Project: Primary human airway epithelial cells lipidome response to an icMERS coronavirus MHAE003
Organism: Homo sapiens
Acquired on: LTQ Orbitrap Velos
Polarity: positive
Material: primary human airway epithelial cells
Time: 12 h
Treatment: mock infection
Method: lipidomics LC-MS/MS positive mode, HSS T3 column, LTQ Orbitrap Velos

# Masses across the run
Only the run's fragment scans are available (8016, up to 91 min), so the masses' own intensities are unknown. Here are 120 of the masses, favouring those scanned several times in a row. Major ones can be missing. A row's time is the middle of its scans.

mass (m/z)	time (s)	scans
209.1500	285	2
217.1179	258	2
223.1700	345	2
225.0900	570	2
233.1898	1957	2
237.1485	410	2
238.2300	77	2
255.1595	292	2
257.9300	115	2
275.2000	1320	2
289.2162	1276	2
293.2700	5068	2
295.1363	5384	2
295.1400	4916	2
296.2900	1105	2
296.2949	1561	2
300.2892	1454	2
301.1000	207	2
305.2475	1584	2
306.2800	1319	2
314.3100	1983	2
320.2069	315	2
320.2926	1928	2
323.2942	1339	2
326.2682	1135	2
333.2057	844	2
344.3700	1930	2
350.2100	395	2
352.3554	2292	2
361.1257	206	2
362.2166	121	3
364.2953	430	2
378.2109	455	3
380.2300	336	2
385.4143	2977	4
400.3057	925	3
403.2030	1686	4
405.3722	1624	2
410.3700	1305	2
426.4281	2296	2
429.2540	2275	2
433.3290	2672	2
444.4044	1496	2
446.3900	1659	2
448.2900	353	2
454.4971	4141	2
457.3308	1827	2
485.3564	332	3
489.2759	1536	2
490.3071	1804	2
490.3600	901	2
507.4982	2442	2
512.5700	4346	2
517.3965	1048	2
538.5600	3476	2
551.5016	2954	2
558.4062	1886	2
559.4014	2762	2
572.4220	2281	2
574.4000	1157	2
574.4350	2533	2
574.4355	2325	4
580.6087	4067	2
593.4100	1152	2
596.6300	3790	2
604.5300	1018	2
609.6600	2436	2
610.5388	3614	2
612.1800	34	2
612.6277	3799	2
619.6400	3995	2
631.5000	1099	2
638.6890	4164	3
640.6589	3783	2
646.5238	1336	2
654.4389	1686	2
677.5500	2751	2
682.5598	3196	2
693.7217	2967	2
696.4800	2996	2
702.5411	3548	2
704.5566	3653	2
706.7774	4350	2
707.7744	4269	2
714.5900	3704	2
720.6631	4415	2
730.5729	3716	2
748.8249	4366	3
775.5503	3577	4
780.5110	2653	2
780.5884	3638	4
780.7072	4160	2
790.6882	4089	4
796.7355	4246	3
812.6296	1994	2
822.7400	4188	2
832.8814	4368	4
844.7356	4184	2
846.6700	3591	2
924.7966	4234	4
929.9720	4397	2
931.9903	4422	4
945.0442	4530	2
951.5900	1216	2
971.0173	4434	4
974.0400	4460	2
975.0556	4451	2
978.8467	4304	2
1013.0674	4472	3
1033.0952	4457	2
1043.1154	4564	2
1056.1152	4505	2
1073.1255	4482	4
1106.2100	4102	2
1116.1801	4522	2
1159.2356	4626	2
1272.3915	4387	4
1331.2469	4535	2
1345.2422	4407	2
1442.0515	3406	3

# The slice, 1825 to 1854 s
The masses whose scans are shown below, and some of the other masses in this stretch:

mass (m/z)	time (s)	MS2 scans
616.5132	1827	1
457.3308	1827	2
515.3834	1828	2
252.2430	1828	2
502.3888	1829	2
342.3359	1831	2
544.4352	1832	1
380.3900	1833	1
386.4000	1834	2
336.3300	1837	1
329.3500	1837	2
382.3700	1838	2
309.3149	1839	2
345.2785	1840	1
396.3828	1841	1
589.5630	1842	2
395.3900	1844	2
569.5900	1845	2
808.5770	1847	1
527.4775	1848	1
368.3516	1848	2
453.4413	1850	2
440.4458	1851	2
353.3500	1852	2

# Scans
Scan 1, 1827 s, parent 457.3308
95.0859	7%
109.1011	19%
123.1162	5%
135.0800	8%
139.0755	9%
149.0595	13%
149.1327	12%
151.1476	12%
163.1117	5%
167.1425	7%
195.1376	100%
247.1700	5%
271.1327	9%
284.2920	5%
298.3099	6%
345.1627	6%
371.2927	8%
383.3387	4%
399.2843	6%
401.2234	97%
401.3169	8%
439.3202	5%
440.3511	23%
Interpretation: Tentative composition C29H45O4+. A better scan would help confirm this.
Assigned peaks: 439.3202 C29H43O3+ (H2O lost) | 371.2927 C25H39O2+ (C4H6O2 lost) | 271.1327 C17H19O3+ (C12H26O lost) | 247.1700 C16H23O2+ | 195.1376 C12H19O2+ | 167.1425 C11H19O+ | 163.1117 C11H15O+ | 151.1476 C11H19+ | 149.1327 C11H17+ | 149.0595 C9H9O2+ | 139.0755 C8H11O2+ | 135.0800 C9H11O+ | 123.1162 C9H15+ | 109.1011 C8H13+ | 95.0859 C7H11+

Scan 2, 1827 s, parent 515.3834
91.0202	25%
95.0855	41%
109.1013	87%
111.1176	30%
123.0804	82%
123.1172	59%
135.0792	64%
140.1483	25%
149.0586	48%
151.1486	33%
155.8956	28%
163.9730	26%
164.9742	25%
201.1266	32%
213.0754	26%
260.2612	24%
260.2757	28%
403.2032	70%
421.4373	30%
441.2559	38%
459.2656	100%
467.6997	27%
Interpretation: Low-mass fragments fit 151.1486 C11H19+, 123.1172 C9H15+, 111.1176 C8H15+, 109.1013 C8H13+, 95.0855 C7H11+.

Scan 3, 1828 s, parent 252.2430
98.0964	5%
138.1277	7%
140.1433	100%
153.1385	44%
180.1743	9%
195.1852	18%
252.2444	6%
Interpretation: Ion C15H30N3+, likely [M+H]+ of C15H29N3; structure open.
Assigned peaks: 252.2444 C15H30N3+ (precursor) | 195.1852 C12H23N2+ (C3H7N lost) | 180.1743 C12H22N+ (C3H8N2 lost) | 153.1385 C9H17N2+ (C6H13N lost) | 140.1433 C9H18N+ (C6H12N2 lost) | 138.1277 C9H16N+ (C6H14N2 lost) | 98.0964 C6H12N+ (C9H18N2 lost)

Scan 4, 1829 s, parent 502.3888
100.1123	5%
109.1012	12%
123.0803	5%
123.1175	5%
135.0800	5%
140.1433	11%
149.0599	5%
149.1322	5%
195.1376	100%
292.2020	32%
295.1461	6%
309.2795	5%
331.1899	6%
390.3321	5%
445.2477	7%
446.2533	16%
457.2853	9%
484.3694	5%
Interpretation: Low-mass fragments fit 149.1322 C11H17+, 140.1433 C9H18N+, 123.1175 C9H15+, 109.1012 C8H13+. Ranked ion formulas (unconfirmed): C31H52NO4+ 0.39.

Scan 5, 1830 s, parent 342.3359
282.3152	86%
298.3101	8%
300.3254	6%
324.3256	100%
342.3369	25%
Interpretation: Ion C21H44NO2+, likely [M+H]+ of C21H43NO2; structure open.
Assigned peaks: 342.3369 C21H44NO2+ (precursor) | 324.3256 C21H42NO+ (H2O lost) | 300.3254 C19H42NO+ (C2H2O lost) | 298.3101 C19H40NO+ (C2H4O lost) | 282.3152 C19H40N+ (C2H4O2 lost)

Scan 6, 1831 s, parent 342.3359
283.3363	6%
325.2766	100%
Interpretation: Tentative composition C21H44NO2+. Some main peaks are unassigned, so the spectrum may be mixed.

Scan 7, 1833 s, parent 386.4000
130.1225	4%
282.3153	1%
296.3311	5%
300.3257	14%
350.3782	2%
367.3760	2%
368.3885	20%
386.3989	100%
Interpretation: Tentative composition C24H52NO2+.
Assigned peaks: 386.3989 C24H52NO2+ (precursor) | 368.3885 C24H50NO+ (H2O lost) | 350.3782 C24H48N+ (2 H2O lost) | 300.3257 C19H42NO+ (C5H10O lost) | 296.3311 C20H42N+ (C4H10O2 lost) | 282.3153 C19H40N+ (C5H12O2 lost) | 130.1225 C7H16NO+

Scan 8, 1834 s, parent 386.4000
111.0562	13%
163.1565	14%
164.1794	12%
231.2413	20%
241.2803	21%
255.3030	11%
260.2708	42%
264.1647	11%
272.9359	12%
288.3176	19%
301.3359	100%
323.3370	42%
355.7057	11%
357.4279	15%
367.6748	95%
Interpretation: Tentative composition C24H52NO2+. A better scan would help confirm this. Some main peaks are unassigned, so the spectrum may be mixed.

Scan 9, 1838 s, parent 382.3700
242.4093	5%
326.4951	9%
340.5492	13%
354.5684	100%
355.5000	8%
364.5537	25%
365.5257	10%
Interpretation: Ion formula C24H48NO2+; adduct and structure open. A better scan would help confirm this. Some main peaks are unassigned, so the spectrum may be mixed.

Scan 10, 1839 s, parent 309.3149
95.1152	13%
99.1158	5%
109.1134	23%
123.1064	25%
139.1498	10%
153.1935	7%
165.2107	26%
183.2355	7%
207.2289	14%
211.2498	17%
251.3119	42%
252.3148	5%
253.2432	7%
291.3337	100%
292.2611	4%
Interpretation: Ion formula C21H41O+; adduct and structure open. A better scan would help confirm this. Some main peaks are unassigned, so the spectrum may be mixed.

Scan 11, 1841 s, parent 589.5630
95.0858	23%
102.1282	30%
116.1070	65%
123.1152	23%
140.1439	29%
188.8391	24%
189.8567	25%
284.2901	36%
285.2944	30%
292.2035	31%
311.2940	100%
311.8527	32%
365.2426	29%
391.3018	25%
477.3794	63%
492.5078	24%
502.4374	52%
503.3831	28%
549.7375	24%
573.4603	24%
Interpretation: Low-mass fragments fit 140.1439 C9H18N+, 102.1282 C6H16N+, 95.0858 C7H11+.

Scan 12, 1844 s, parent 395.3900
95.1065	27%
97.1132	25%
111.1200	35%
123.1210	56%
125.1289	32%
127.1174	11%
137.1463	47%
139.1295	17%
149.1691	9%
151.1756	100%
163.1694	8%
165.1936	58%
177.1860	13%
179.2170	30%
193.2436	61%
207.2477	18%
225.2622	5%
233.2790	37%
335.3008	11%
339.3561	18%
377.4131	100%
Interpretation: Ion formula C26H51O2+; adduct and structure open. A better scan would help confirm this. Some main peaks are unassigned, so the spectrum may be mixed.

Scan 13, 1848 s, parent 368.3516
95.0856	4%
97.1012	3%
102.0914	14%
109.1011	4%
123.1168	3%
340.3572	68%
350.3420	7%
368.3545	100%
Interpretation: Tentative composition C23H46NO2+.
Assigned peaks: 368.3545 C23H46NO2+ (precursor) | 350.3420 C23H44NO+ (H2O lost) | 340.3572 C22H46NO+ (CO lost) | 123.1168 C9H15+ | 109.1011 C8H13+ | 102.0914 C5H12NO+ | 97.1012 C7H13+ | 95.0856 C7H11+

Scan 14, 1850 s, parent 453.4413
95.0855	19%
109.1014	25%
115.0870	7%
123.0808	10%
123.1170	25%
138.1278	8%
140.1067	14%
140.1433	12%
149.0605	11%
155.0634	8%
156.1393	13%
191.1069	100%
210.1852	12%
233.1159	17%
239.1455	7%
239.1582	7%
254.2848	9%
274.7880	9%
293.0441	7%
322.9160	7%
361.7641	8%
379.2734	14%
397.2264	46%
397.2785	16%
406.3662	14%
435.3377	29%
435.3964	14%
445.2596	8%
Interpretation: Low-mass fragments fit 156.1393 C9H18NO+, 140.1433 C9H18N+, 138.1278 C9H16N+, 123.1170 C9H15+, 123.0808 C8H11O+, 115.0870 C5H11N2O+, 109.1014 C8H13+, 95.0855 C7H11+.

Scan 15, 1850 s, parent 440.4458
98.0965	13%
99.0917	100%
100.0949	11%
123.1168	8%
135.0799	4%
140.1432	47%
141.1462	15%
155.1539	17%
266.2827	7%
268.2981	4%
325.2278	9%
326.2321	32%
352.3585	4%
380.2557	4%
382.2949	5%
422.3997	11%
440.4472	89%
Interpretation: Tentative composition C28H58NO2+. A better scan would help confirm this.

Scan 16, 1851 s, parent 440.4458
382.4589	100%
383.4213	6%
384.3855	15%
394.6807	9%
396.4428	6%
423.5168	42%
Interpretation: Tentative composition C28H58NO2+. A better scan would help confirm this. Some main peaks are unassigned, so the spectrum may be mixed.

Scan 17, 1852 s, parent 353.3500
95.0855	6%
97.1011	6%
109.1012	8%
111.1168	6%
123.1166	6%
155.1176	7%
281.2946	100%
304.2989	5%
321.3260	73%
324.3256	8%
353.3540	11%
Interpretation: Precursor loses CH4O to 321.3260. Ranked ion formulas (unconfirmed): C22H45N2O+ 0.72. Top candidate: [M+H]+ of C22H44N2O. Under C22H45N2O+: assigned ions: 324.3256 C21H42NO+, 321.3260 C21H41N2+, 304.2989 C21H38N+, 281.2946 C18H37N2+, 155.1176 C8H15N2O+, 123.1166 C9H15+, 111.1168 C8H15+, 109.1012 C8H13+, 97.1011 C7H13+, 95.0855 C7H11+.

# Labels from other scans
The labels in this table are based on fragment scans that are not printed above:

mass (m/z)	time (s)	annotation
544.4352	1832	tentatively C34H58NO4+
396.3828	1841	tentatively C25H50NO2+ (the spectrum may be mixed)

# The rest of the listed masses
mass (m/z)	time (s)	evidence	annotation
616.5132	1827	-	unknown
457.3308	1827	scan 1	tentatively C29H45O4+
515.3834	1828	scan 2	unknown
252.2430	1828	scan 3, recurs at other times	probably C15H29N3 [M+H]+ (perhaps background, or a peak's tail)
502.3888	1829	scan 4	unknown
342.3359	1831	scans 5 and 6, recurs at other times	probably C21H43NO2 [M+H]+ (perhaps background, or a peak's tail)
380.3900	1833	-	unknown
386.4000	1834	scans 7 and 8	tentatively C24H52NO2+
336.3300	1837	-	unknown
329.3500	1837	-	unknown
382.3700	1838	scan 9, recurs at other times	probably C24H48NO2+ (the spectrum may be mixed) (perhaps background, or a peak's tail)
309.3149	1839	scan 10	probably C21H41O+ (the spectrum may be mixed)
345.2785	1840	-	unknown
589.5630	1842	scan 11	unknown
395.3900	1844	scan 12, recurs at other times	probably C26H51O2+ (the spectrum may be mixed) (perhaps background, or a peak's tail)
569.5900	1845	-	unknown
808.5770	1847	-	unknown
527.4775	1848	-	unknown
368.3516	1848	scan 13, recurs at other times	tentatively C23H46NO2+ (perhaps background, or a peak's tail)
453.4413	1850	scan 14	unknown
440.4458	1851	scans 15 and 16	tentatively C28H58NO2+
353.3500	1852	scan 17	unknown